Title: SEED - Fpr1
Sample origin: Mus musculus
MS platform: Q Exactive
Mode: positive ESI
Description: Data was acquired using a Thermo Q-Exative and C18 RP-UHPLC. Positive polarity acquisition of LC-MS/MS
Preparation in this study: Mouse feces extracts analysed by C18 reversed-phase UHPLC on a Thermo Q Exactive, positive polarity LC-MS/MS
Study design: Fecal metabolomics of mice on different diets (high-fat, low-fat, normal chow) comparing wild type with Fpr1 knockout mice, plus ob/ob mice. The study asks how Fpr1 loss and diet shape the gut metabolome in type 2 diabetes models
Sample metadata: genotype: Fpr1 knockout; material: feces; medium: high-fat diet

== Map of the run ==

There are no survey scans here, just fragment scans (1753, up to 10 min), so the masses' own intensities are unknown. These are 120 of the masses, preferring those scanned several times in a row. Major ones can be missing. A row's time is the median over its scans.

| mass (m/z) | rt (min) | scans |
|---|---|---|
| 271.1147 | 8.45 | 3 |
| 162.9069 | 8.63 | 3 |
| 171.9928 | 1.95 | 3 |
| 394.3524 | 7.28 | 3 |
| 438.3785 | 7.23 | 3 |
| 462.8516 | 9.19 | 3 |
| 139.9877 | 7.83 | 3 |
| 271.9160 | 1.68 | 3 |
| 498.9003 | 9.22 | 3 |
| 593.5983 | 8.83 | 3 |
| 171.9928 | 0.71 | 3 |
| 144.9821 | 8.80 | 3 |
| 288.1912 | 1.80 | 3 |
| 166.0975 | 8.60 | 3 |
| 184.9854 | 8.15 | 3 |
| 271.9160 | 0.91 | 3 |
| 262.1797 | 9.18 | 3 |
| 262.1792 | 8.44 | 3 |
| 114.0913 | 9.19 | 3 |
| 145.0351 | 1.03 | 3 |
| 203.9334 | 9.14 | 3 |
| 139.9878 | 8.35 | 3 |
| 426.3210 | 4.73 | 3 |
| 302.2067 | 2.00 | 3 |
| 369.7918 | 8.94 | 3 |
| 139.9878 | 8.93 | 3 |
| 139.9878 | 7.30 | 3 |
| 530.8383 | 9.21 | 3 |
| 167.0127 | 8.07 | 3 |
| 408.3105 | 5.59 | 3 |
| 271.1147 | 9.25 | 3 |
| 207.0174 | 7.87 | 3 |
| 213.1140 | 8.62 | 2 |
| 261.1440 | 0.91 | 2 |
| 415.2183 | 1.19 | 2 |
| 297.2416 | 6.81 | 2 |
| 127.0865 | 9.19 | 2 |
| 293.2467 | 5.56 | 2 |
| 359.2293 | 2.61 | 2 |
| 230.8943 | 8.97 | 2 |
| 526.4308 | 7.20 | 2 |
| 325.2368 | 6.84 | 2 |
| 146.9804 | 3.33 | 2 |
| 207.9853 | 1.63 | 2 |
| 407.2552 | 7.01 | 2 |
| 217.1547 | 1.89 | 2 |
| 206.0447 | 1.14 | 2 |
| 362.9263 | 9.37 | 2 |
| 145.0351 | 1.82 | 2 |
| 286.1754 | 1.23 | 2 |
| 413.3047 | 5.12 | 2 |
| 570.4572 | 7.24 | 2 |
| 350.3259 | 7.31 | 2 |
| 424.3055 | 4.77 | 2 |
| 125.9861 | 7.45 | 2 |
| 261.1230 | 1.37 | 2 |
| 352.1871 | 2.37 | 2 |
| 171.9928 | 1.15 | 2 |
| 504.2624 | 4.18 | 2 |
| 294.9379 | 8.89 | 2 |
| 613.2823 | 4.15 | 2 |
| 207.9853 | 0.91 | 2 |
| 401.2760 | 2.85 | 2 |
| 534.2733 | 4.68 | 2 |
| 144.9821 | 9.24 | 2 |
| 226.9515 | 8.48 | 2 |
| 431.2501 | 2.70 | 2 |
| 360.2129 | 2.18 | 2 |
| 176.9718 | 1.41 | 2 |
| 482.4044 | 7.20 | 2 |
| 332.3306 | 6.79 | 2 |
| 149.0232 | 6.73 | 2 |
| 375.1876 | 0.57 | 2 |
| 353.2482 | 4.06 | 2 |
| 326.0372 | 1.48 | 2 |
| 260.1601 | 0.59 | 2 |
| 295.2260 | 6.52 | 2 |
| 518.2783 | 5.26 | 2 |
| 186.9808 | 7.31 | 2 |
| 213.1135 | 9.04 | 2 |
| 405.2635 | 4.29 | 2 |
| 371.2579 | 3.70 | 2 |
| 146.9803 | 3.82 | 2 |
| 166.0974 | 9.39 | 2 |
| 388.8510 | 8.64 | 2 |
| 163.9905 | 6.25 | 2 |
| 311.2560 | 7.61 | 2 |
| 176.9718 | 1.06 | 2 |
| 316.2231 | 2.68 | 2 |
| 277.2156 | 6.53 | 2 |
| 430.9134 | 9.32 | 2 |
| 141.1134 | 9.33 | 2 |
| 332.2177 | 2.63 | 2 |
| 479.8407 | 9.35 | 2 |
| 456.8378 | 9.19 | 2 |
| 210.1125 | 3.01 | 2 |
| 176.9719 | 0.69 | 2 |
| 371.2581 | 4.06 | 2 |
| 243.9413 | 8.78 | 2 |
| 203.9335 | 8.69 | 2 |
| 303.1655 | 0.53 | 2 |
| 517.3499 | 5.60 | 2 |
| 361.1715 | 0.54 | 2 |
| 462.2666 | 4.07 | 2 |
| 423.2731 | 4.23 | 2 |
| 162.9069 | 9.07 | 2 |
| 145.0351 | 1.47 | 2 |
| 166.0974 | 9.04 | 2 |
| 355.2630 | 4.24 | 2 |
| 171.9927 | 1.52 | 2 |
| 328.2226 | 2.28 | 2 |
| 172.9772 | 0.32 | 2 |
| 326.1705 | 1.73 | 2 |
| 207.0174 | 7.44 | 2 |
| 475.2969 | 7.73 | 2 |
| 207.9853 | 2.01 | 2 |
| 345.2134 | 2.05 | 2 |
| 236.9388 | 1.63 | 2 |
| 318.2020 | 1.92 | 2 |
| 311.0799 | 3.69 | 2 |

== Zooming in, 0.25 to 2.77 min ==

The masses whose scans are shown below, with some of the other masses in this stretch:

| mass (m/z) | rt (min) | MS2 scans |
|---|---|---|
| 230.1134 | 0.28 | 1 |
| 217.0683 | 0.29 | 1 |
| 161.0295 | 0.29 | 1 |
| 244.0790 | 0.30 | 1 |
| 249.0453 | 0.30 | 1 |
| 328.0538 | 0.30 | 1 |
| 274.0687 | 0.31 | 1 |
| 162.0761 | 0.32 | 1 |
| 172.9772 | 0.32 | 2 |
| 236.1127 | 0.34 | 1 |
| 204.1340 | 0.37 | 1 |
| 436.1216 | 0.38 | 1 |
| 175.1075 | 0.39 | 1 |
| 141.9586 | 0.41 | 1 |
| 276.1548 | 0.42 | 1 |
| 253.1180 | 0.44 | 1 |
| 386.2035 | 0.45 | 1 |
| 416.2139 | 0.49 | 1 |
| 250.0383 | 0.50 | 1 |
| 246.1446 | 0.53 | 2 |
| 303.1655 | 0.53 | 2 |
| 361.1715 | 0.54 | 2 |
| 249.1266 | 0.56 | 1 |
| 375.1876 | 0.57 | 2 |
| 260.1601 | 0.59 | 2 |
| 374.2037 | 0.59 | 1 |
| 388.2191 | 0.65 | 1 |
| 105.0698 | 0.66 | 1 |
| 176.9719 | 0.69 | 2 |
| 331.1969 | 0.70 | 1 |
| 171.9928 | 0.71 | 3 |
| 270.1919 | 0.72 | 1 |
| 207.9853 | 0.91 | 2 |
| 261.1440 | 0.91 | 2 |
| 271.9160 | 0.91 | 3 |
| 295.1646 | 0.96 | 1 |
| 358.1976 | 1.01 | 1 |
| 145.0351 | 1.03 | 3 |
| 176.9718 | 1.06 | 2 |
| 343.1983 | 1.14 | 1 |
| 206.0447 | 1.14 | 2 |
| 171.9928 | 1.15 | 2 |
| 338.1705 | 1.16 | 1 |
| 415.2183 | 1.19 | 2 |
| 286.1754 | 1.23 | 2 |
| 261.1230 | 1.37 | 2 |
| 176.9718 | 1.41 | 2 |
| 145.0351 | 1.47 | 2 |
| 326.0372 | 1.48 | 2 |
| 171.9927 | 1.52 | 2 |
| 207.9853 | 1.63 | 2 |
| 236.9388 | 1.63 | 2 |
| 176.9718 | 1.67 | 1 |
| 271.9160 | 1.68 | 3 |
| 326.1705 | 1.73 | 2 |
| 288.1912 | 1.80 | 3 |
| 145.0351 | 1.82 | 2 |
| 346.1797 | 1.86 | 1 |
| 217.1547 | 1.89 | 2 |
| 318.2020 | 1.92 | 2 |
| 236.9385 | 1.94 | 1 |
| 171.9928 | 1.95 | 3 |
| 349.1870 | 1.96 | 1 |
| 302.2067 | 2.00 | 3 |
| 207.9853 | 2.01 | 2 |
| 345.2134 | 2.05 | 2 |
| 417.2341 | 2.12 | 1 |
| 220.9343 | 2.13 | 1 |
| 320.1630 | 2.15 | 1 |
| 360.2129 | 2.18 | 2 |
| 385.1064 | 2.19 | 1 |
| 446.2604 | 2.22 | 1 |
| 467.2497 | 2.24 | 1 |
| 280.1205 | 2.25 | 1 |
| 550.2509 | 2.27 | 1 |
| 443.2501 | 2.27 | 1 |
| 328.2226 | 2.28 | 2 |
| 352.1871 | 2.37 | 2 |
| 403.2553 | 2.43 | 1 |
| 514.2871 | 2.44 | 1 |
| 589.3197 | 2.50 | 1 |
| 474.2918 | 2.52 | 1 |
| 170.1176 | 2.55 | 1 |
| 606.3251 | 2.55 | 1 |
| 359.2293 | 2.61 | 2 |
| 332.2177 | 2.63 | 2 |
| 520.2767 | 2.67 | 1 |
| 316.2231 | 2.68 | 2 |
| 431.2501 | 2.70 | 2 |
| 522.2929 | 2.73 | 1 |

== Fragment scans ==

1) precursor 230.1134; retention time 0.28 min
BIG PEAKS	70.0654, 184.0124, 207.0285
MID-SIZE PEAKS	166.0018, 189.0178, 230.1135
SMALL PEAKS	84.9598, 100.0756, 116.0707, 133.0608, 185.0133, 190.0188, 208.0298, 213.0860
Tentatively prolylasparagine, NC(=O)CC(NC(=O)C1CCCN1)C(=O)O or a related isomer (C9H15N3O4, [M+H]+). Much of the strong signal is not assigned to this ion.

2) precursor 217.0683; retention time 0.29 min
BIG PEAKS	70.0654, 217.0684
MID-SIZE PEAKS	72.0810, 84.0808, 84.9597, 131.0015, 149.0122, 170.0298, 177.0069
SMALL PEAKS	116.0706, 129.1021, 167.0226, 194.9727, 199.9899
Fragments with one fitting formula: 70.0654 C4H8N+. No formula scored well. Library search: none.

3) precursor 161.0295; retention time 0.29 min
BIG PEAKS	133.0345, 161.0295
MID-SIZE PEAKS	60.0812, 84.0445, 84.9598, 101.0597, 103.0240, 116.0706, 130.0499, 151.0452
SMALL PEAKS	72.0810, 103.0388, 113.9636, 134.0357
Probably not a sample metabolite as such: magnesium adduct ion, MgC4H9O5+. A better scan would help confirm this.

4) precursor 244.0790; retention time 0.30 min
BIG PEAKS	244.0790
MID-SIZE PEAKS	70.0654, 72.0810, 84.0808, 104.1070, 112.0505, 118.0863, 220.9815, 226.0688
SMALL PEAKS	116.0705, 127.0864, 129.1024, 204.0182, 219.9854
Likely formula C8H15NO6 ([M+Na]+, ion C8H15NNaO6+).
Peak assignments: 70.0654 C4H8N+ | 72.0810 C4H10N+ | 84.0808 C5H10N+ | 104.1070 C5H14NO+ | 116.0705 C5H10NO2+ | 118.0863 C5H12NO2+ | 226.0688 C8H13NNaO5+ (loss of H2O) | 244.0790 C8H15NNaO6+ precursor

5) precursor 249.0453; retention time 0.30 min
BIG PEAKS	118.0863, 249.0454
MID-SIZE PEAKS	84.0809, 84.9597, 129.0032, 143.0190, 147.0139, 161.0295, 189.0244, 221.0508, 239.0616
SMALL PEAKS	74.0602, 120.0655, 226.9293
Losses from the precursor: CO to 221.0508, C2H4O2 to 189.0244. Ranked ion formulas (unconfirmed): C8H14N2O3PS+, score 0.16; C9H14ClN2O2S+, score 0.09. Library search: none.

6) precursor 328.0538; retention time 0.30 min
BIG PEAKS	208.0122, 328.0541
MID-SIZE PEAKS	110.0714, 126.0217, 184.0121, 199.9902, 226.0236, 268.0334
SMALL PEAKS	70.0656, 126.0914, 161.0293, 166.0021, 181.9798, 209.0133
Losses from the precursor: C2H4O2 to 268.0334. Fragments with one fitting formula: 126.0914 C7H12NO+, 110.0714 C5H8N3+, 70.0656 C4H8N+. No formula scored well. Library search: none.

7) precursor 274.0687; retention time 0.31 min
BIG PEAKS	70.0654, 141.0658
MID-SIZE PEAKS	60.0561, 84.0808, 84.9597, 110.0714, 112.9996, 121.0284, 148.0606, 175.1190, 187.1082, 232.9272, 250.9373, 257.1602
Fragments with one fitting formula: 148.0606 C5H10NO4+, 141.0658 C6H9N2O2+, 110.0714 C5H8N3+, 84.0808 C5H10N+, 70.0654 C4H8N+. No formula scored well. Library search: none.

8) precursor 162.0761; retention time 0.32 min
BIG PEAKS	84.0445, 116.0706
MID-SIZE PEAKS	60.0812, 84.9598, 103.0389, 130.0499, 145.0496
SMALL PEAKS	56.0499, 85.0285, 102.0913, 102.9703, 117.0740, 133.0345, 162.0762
[M+H]+ of C6H11NO4, probably Glutamic acid gamma methyl ester, COC(=O)CCC(N)C(=O)O. Class: Carboxylic acids and derivatives.
Peak assignments: 56.0499 C3H6N+ | 60.0812 C3H10N+ | 84.0445 C4H6NO+ (loss of C2H6O3) | 85.0285 C4H5O2+ (loss of C2H7NO2) | 103.0389 C4H7O3+ (loss of C2H5NO) | 116.0706 C5H10NO2+ (loss of CH2O2) | 130.0499 C5H8NO3+ (loss of CH4O) | 145.0496 C6H9O4+ (loss of NH3) | 162.0762 C6H12NO4+ precursor
Ranked candidates for C6H11NO4 [M+H]+: 85% Glutamic acid gamma methyl ester, COC(=O)CCC(N)C(=O)O | 15% other

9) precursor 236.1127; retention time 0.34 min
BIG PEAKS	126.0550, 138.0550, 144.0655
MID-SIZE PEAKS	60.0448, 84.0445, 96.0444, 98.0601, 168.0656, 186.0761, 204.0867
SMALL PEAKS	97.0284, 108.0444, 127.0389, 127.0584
[M+H]+ of C9H17NO6; probably Methyl 2-acetamido-2-deoxy-glucopyranoside, COC1OC(CO)C(O)C(O)C1NC(C)=O or a near isomer. Class: Organooxygen compounds.
Peak assignments: 60.0448 C2H6NO+ | 84.0445 C4H6NO+ | 96.0444 C5H6NO+ | 97.0284 C5H5O2+ | 98.0601 C5H8NO+ | 126.0550 C6H8NO2+ | 127.0389 C6H7O3+ | 138.0550 C7H8NO2+ | 144.0655 C6H10NO3+ (loss of C3H8O3) | 168.0656 C8H10NO3+ | 186.0761 C8H12NO4+ | 204.0867 C8H14NO5+ (loss of CH4O)
Ranked candidates for C9H17NO6 [M+H]+: 30% Methyl 2-acetamido-2-deoxy-glucopyranoside, COC1OC(CO)C(O)C(O)C1NC(C)=O | 4% COC1OC(CO)C(O)C(NC(C)=O)C1O | 3% COC1OC(C(O)CO)C(O)C1NC(C)=O | 63% other

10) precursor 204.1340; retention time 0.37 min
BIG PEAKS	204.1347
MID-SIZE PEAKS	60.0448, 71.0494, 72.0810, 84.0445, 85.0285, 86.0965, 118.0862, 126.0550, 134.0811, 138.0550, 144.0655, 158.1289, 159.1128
Likely formula C8H17N3O3 ([M+H]+, ion C8H18N3O3+).
Peak assignments: 60.0448 C2H6NO+ | 71.0494 C4H7O+ | 72.0810 C4H10N+ | 84.0445 C4H6NO+ | 85.0285 C4H5O2+ | 86.0965 C5H12N+ | 118.0862 C5H12NO2+ (loss of C3H6N2O) | 126.0550 C6H8NO2+ | 134.0811 C5H12NO3+ (loss of C3H6N2) | 144.0655 C6H10NO3+ (loss of C2H8N2) | 158.1289 C7H16N3O+ (loss of CH2O2) | 159.1128 C7H15N2O2+ (loss of CH3NO) | 204.1347 C8H18N3O3+ precursor
Ranked candidates for C8H17N3O3 [M+H]+: 20% CN=C(NC)NCCCC(O)C(=O)O (in silico) | 80% other

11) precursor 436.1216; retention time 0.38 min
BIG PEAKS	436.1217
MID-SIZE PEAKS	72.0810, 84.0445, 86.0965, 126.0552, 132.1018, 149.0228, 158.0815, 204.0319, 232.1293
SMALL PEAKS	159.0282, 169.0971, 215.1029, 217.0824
Fragments with one fitting formula: 169.0971 C8H13N2O2+, 158.0815 C7H12NO3+, 132.1018 C6H14NO2+, 126.0552 C6H8NO2+, 86.0965 C5H12N+, 84.0445 C4H6NO+, 72.0810 C4H10N+. No formula scored well. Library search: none.

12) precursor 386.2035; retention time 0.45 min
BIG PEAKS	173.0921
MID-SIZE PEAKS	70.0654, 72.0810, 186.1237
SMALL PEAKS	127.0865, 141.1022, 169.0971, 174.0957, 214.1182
Likely formula C16H27N5O6 ([M+H]+, ion C16H28N5O6+).
Peak assignments: 70.0654 C4H8N+ | 72.0810 C4H10N+ | 127.0865 C6H11N2O+ | 141.1022 C7H13N2O+ | 169.0971 C8H13N2O2+ | 173.0921 C7H13N2O3+ | 186.1237 C8H16N3O2+ | 214.1182 C9H16N3O3+
Ranked candidates for C16H27N5O6 [M+H]+: 22% CC(C)C(NC(=O)C(N)CC(N)=O)C(=O)N1CCCC1C(=O)NCC(=O)O (in silico) | 78% other

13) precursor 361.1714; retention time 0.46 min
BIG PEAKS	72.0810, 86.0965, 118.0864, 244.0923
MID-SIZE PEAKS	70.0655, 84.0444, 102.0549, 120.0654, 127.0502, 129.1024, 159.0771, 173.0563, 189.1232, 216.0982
Likely formula C14H24N4O7 ([M+H]+, ion C14H25N4O7+).
Peak assignments: 70.0655 C4H8N+ | 72.0810 C4H10N+ | 84.0444 C4H6NO+ | 86.0965 C5H12N+ | 102.0549 C4H8NO2+ | 118.0864 C5H12NO2+ | 120.0654 C4H10NO3+ | 127.0502 C5H7N2O2+ | 129.1024 C6H13N2O+ | 159.0771 C6H11N2O3+ | 173.0563 C6H9N2O4+ | 189.1232 C8H17N2O3+ | 216.0982 C8H14N3O4+ | 244.0923 C9H14N3O5+

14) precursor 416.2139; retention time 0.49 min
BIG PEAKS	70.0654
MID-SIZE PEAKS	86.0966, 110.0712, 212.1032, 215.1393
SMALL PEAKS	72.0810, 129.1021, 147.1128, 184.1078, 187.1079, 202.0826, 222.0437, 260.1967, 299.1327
Likely formula C17H29N5O7 ([M+H]+, ion C17H30N5O7+). Class: Polypeptides.
Peak assignments: 70.0654 C4H8N+ | 72.0810 C4H10N+ | 86.0966 C5H12N+ | 110.0712 C5H8N3+ | 129.1021 C6H13N2O+ | 147.1128 C6H15N2O2+ | 184.1078 C8H14N3O2+ | 187.1079 C8H15N2O3+ | 202.0826 C7H12N3O4+ | 212.1032 C9H14N3O3+ | 215.1393 C10H19N2O3+ | 260.1967 C12H26N3O3+
Ranked candidates for C17H29N5O7 [M+H]+: 17% CC(C)C(NC(=O)C1CCCN1C(=O)CNC(=O)CNC(=O)C(N)CO)C(=O)O (in silico) | 5% CC(C)C(NC(=O)C1CCCN1C(=O)CNC(=O)C(CO)NC(=O)CN)C(=O)O (in silico) | 78% other

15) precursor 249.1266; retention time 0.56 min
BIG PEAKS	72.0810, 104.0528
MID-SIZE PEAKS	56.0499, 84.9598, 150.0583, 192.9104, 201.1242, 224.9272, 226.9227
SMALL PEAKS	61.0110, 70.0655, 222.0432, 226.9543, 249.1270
Likely formula C10H20N2O3S ([M+H]+, ion C10H21N2O3S+). Class: Carboxylic acids and derivatives.
Peak assignments: 56.0499 C3H6N+ | 61.0110 C2H5S+ | 70.0655 C4H8N+ | 72.0810 C4H10N+ | 104.0528 C4H10NS+ | 150.0583 C5H12NO2S+ (loss of C5H9NO) | 201.1242 C9H17N2O3+ (loss of CH4S) | 249.1270 C10H21N2O3S+ precursor

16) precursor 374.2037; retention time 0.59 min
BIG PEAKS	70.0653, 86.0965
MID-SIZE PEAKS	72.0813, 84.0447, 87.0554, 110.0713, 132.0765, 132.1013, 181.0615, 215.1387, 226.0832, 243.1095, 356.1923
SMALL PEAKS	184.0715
Likely formula C15H27N5O6 ([M+H]+, ion C15H28N5O6+). Class: Polypeptides.
Peak assignments: 70.0653 C4H8N+ | 72.0813 C4H10N+ | 84.0447 C4H6NO+ | 86.0965 C5H12N+ | 87.0554 C3H7N2O+ | 110.0713 C5H8N3+ | 132.0765 C4H10N3O2+ | 132.1013 C6H14NO2+ | 181.0615 C8H9N2O3+ | 184.0715 C7H10N3O3+ | 215.1387 C10H19N2O3+ | 243.1095 C9H15N4O4+ | 356.1923 C15H26N5O5+ (loss of H2O)
Ranked candidates for C15H27N5O6 [M+H]+: 9% Asn-Gln-Ile, CCC(C)C(NC(=O)C(CCC(N)=O)NC(=O)C(N)CC(N)=O)C(=O)O | 7% Asn-Gln-Leu, CC(C)CC(NC(=O)C(CCC(N)=O)NC(=O)C(N)CC(N)=O)C(=O)O | 84% other

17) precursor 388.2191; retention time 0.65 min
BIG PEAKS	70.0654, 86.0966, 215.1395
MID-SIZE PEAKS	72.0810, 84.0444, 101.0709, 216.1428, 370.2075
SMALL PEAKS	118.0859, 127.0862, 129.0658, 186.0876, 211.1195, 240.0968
Likely formula C16H29N5O6 ([M+H]+, ion C16H30N5O6+).
Peak assignments: 70.0654 C4H8N+ | 72.0810 C4H10N+ | 84.0444 C4H6NO+ | 86.0966 C5H12N+ | 101.0709 C4H9N2O+ | 118.0859 C5H12NO2+ | 127.0862 C6H11N2O+ | 129.0658 C5H9N2O2+ | 186.0876 C7H12N3O3+ | 211.1195 C9H15N4O2+ | 215.1395 C10H19N2O3+ | 370.2075 C16H28N5O5+ (loss of H2O)

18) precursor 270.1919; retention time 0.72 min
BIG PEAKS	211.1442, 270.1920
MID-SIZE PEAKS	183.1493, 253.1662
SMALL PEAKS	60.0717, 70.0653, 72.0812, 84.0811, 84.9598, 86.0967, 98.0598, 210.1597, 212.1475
Likely formula C12H23N5O2 ([M+H]+, ion C12H24N5O2+). Class: Carboxylic acids and derivatives.
Peak assignments: 70.0653 C4H8N+ | 86.0967 C5H12N+ | 98.0598 C5H8NO+ | 183.1493 C10H19N2O+ (loss of C2H5N3O) | 210.1597 C11H20N3O+ (loss of CH4N2O) | 211.1442 C11H19N2O2+ (loss of CH5N3) | 253.1662 C12H21N4O2+ (loss of NH3) | 270.1920 C12H24N5O2+ precursor
Ranked candidates for C12H23N5O2 [M+H]+: 44% cyclo(L-Leu-Arg), CC(C)CC1NC(=O)C(CCCNC(=N)N)NC1=O | 7% CCC(C)C1NC(=O)C(CCCNC(=N)N)NC1=O (in silico) | 49% other

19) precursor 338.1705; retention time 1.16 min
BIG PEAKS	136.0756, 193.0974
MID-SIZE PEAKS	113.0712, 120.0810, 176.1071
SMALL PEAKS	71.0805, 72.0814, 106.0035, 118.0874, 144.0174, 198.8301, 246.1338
Likely formula C16H23N3O5 ([M+H]+, ion C16H24N3O5+).
Peak assignments: 72.0814 C4H10N+ | 106.0035 C4N3O+ | 113.0712 C5H9N2O+ | 120.0810 C8H10N+ | 136.0756 C8H10NO+ | 176.1071 C11H14NO+ | 193.0974 C10H13N2O2+ | 246.1338 C11H20NO5+ (loss of C5H4N2)
Ranked candidates for C16H23N3O5 [M+H]+: 18% Gly-Tyr-Val, CC(C)C(NC(=O)C(Cc1ccc(O)cc1)NC(=O)CN)C(=O)O | 3% Tyr-Gly-Val, CC(C)C(NC(=O)CNC(=O)C(N)Cc1ccc(O)cc1)C(=O)O | 79% other

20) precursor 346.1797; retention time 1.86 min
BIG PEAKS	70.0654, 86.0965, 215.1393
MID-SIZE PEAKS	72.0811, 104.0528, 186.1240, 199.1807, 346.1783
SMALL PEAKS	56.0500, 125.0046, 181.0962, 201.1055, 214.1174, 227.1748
Likely formula C15H27N3O4S ([M+H]+, ion C15H28N3O4S+).
Peak assignments: 56.0500 C3H6N+ | 70.0654 C4H8N+ | 72.0811 C4H10N+ | 86.0965 C5H12N+ | 104.0528 C4H10NS+ | 186.1240 C8H16N3O2+ | 199.1807 C11H23N2O+ | 201.1055 C9H17N2OS+ | 215.1393 C10H19N2O3+ | 227.1748 C12H23N2O2+ | 346.1783 C15H28N3O4S+ precursor
Ranked candidates for C15H27N3O4S [M+H]+: 32% Met-Pro-Val, CSCCC(N)C(=O)N1CCCC1C(=O)NC(C(=O)O)C(C)C | 68% other

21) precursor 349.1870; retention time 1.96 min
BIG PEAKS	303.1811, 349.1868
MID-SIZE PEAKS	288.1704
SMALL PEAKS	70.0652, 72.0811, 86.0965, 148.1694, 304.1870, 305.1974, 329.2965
Level 4: C17H24N4O4 | [M+H]+.
Peak assignments: 288.1704 C16H22N3O2+ (loss of CH3NO2) | 303.1811 C16H23N4O2+ (loss of CH2O2) | 349.1868 C17H25N4O4+ precursor

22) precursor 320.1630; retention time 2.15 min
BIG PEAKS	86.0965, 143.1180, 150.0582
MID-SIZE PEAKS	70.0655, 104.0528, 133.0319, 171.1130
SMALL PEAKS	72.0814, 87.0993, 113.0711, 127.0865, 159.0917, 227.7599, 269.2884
Level 3: related to the [M+H]+ ion of a known compound, CSCCC(NC(=O)C(N)C(C)C)C(=O)O, with +C3H5NO (+71.0371 Da). Formula C13H25N3O4S, [M+H]+. The link is tentative.
Peak assignments: 70.0655 C4H8N+ | 72.0814 C4H10N+ | 86.0965 C5H12N+ | 104.0528 C4H10NS+ | 127.0865 C6H11N2O+ | 133.0319 C5H9O2S+ | 143.1180 C7H15N2O+ | 150.0582 C5H12NO2S+

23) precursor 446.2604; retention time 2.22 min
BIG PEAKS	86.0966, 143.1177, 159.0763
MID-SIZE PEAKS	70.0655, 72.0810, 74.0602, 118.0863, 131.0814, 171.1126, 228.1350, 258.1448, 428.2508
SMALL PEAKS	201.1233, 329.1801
Likely formula C19H35N5O7 ([M+H]+, ion C19H36N5O7+).
Peak assignments: 70.0655 C4H8N+ | 72.0810 C4H10N+ | 74.0602 C3H8NO+ | 86.0966 C5H12N+ | 118.0863 C5H12NO2+ | 131.0814 C5H11N2O2+ | 143.1177 C7H15N2O+ | 159.0763 C6H11N2O3+ | 171.1126 C8H15N2O2+ | 201.1233 C9H17N2O3+ | 228.1350 C10H18N3O3+ | 258.1448 C11H20N3O4+ | 428.2508 C19H34N5O6+ (loss of H2O)

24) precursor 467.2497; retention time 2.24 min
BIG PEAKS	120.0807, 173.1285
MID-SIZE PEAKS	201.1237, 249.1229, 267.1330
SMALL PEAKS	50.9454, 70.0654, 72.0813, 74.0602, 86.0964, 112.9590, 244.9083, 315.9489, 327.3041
Likely formula C22H34N4O7 ([M+H]+, ion C22H35N4O7+). Class: Polypeptides.
Peak assignments: 70.0654 C4H8N+ | 72.0813 C4H10N+ | 74.0602 C3H8NO+ | 86.0964 C5H12N+ | 120.0807 C8H10N+ | 173.1285 C8H17N2O2+ | 201.1237 C9H17N2O3+ | 249.1229 C13H17N2O3+ | 267.1330 C13H19N2O4+
Ranked candidates for C22H34N4O7 [M+H]+: 13% CC(C)C(NC(=O)C(N)C(C)O)C(=O)NC(Cc1ccccc1)C(=O)NC(C(=O)O)C(C)O (in silico) | 87% other

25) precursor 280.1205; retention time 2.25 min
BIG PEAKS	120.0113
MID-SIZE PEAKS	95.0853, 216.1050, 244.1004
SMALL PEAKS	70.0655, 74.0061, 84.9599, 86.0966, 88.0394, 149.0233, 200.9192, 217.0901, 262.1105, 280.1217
Likely formula C11H21NO5S ([M+H]+, ion C11H22NO5S+). Class: Carboxylic acids and derivatives.
Peak assignments: 70.0655 C4H8N+ | 74.0061 C2H4NS+ | 86.0966 C5H12N+ | 95.0853 C7H11+ | 120.0113 C3H6NO2S+ | 149.0233 C8H5O3+ | 216.1050 C10H18NO2S+ (loss of CH2O2 + H2O) | 217.0901 C10H17O3S+ (loss of CH5NO2) | 244.1004 C11H18NO3S+ (loss of 2 H2O) | 262.1105 C11H20NO4S+ (loss of H2O) | 280.1217 C11H22NO5S+ precursor
Ranked candidates for C11H21NO5S [M+H]+: 15% CCCCCC(O)C(SCC(N)C(=O)O)C(=O)O (in silico) | 85% other

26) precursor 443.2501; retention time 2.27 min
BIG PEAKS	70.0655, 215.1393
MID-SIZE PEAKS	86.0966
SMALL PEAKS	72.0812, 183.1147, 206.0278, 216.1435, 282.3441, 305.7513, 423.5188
Likely formula C20H34N4O7 ([M+H]+, ion C20H35N4O7+). Class: Polypeptides.
Peak assignments: 70.0655 C4H8N+ | 86.0966 C5H12N+ | 215.1393 C10H19N2O3+

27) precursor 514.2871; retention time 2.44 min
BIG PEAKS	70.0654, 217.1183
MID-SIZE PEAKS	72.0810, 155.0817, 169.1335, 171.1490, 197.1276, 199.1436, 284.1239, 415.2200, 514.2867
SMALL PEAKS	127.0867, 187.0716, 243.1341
Likely formula C23H39N5O8 ([M+H]+, ion C23H40N5O8+).
Peak assignments: 70.0654 C4H8N+ | 72.0810 C4H10N+ | 155.0817 C7H11N2O2+ | 169.1335 C9H17N2O+ | 171.1490 C9H19N2O+ | 187.0716 C7H11N2O4+ | 197.1276 C10H17N2O2+ | 199.1436 C10H19N2O2+ | 217.1183 C9H17N2O4+ | 243.1341 C11H19N2O4+ | 284.1239 C12H18N3O5+ | 514.2867 C23H40N5O8+ precursor

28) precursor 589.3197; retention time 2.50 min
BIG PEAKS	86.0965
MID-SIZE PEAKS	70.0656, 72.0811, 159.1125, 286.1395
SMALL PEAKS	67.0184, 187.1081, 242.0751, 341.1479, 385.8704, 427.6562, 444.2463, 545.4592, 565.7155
Fragments with one fitting formula: 159.1125 C7H15N2O2+, 86.0965 C5H12N+, 72.0811 C4H10N+, 70.0656 C4H8N+, 67.0184 C4H3O+. No formula scored well. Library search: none.

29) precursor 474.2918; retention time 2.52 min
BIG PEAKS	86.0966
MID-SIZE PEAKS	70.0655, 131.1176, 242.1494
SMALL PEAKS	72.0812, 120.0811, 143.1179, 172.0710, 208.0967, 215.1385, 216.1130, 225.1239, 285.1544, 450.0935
Likely formula C21H39N5O7 ([M+H]+, ion C21H40N5O7+).
Peak assignments: 70.0655 C4H8N+ | 72.0812 C4H10N+ | 86.0966 C5H12N+ | 120.0811 C8H10N+ | 131.1176 C6H15N2O+ | 143.1179 C7H15N2O+ | 172.0710 C6H10N3O3+ | 208.0967 C11H14NO3+ | 216.1130 C12H14N3O+ | 225.1239 C11H17N2O3+ | 242.1494 C11H20N3O3+

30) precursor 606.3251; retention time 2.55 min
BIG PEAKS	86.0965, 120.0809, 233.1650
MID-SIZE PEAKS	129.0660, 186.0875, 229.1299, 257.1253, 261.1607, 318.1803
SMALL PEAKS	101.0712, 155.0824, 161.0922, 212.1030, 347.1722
Likely formula C28H43N7O8 ([M+H]+, ion C28H44N7O8+). Class: Polypeptides.
Peak assignments: 86.0965 C5H12N+ | 101.0712 C4H9N2O+ | 120.0809 C8H10N+ | 129.0660 C5H9N2O2+ | 155.0824 C7H11N2O2+ | 161.0922 C6H13N2O3+ | 186.0875 C7H12N3O3+ | 212.1030 C9H14N3O3+ | 229.1299 C9H17N4O3+ | 233.1650 C14H21N2O+ | 257.1253 C10H17N4O4+ | 261.1607 C15H21N2O2+ | 318.1803 C17H24N3O3+ | 347.1722 C17H23N4O4+

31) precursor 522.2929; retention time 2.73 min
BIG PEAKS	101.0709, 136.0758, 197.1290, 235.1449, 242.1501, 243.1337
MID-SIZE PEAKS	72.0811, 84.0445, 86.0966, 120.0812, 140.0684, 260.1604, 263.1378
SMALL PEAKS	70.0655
Fragments with one fitting formula: 136.0758 C8H10NO+, 120.0812 C8H10N+, 101.0709 C4H9N2O+, 86.0966 C5H12N+, 84.0445 C4H6NO+, 72.0811 C4H10N+, 70.0655 C4H8N+. No formula scored well. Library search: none.

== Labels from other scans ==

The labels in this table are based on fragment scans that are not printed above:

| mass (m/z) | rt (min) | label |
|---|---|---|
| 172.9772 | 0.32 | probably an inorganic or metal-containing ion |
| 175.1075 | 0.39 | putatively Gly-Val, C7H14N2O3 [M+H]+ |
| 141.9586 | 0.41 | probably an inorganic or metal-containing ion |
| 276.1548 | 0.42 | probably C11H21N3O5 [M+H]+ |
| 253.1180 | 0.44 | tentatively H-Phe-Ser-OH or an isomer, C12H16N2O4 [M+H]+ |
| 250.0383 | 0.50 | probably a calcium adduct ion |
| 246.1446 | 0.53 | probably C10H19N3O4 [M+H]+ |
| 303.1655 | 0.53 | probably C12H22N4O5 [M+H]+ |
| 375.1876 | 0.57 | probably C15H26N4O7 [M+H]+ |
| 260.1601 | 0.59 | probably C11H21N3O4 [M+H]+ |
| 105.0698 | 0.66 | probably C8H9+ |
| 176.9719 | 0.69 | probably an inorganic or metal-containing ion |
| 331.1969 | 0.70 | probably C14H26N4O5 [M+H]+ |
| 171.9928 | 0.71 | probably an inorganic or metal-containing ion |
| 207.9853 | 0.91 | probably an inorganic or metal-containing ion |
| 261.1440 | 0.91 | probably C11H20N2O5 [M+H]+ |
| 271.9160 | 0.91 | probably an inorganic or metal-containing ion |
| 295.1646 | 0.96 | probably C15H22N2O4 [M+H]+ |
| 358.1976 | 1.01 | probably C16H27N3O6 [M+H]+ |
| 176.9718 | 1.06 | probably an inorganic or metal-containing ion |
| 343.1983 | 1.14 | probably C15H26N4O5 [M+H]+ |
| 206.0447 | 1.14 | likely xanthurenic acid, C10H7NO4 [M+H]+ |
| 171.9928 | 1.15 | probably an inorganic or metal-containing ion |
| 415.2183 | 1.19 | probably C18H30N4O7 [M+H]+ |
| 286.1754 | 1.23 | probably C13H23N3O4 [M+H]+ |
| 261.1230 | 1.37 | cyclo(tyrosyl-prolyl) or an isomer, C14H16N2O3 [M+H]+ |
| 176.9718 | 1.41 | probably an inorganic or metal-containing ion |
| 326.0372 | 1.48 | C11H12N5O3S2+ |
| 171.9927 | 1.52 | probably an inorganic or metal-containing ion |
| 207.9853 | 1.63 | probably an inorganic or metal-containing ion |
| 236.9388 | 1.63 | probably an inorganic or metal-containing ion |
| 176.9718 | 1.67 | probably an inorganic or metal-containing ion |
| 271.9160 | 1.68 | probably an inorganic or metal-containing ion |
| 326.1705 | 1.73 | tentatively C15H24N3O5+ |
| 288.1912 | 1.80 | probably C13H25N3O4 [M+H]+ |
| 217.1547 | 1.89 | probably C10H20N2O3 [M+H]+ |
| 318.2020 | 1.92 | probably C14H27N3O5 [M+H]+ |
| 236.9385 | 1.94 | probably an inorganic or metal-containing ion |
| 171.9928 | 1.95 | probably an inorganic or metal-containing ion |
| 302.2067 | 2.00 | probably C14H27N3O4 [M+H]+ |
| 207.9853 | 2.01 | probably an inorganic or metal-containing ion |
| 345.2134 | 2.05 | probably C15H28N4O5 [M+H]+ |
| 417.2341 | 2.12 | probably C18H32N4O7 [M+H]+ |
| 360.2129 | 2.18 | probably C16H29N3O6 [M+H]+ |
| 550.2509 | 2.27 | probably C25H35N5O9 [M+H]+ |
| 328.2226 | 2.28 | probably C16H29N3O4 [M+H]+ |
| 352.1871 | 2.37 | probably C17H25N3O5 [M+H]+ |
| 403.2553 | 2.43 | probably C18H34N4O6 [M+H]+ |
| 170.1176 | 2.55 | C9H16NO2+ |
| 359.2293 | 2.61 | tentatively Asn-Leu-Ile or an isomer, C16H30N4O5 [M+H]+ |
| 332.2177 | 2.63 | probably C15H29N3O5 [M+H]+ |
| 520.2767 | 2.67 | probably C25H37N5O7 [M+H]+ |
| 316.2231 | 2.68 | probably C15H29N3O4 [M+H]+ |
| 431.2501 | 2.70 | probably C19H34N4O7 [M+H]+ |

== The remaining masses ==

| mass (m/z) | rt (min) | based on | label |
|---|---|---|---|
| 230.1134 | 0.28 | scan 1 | tentatively prolylasparagine or an isomer, C9H15N3O4 [M+H]+ (the spectrum may be mixed) |
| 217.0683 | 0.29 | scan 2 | unassigned |
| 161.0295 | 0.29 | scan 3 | probably a magnesium adduct ion |
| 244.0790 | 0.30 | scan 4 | probably C8H15NO6 [M+Na]+ |
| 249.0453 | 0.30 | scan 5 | unassigned |
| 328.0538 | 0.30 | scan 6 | unassigned |
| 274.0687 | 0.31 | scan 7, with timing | probably [M+K]+ of the molecule that gives 236.1127 (likely Methyl 2-acetamido-2-deoxy-glucopyranoside or an isomer) |
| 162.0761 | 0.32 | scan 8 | likely Glutamic acid gamma methyl ester, C6H11NO4 [M+H]+ |
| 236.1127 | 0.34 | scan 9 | likely Methyl 2-acetamido-2-deoxy-glucopyranoside or an isomer, C9H17NO6 [M+H]+ |
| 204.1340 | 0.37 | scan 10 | probably C8H17N3O3 [M+H]+ |
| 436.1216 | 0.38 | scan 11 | unassigned |
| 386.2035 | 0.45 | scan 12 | probably C16H27N5O6 [M+H]+ |
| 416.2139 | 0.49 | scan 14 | probably C17H29N5O7 [M+H]+ |
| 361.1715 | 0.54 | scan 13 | probably C14H24N4O7 [M+H]+ |
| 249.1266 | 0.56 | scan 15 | probably C10H20N2O3S [M+H]+ |
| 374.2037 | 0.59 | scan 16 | probably C15H27N5O6 [M+H]+ |
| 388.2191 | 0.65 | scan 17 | probably C16H29N5O6 [M+H]+ |
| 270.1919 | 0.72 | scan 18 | probably C12H23N5O2 [M+H]+ |
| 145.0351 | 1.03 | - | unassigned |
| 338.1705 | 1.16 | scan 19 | probably C16H23N3O5 [M+H]+ |
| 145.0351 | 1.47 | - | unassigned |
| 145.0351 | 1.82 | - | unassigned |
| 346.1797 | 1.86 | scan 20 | probably C15H27N3O4S [M+H]+ |
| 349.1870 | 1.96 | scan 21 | probably C17H24N4O4 [M+H]+ |
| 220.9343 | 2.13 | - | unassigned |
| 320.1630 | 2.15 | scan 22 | probably C13H25N3O4S [M+H]+ |
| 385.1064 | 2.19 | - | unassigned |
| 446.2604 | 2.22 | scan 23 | probably C19H35N5O7 [M+H]+ |
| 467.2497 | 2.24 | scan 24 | probably C22H34N4O7 [M+H]+ |
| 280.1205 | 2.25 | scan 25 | probably C11H21NO5S [M+H]+ |
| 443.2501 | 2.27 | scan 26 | probably C20H34N4O7 [M+H]+ |
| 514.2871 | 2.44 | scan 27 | probably C23H39N5O8 [M+H]+ |
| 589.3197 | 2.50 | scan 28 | unassigned |
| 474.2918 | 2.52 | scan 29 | probably C21H39N5O7 [M+H]+ |
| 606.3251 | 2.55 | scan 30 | probably C28H43N7O8 [M+H]+ |
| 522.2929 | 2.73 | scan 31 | unassigned |

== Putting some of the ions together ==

- At 0.34 min, 2 masses probably come from one molecule, likely Methyl 2-acetamido-2-deoxy-glucopyranoside or an isomer (C9H17NO6): 236.1127 [M+H]+ and 274.0687 [M+K]+.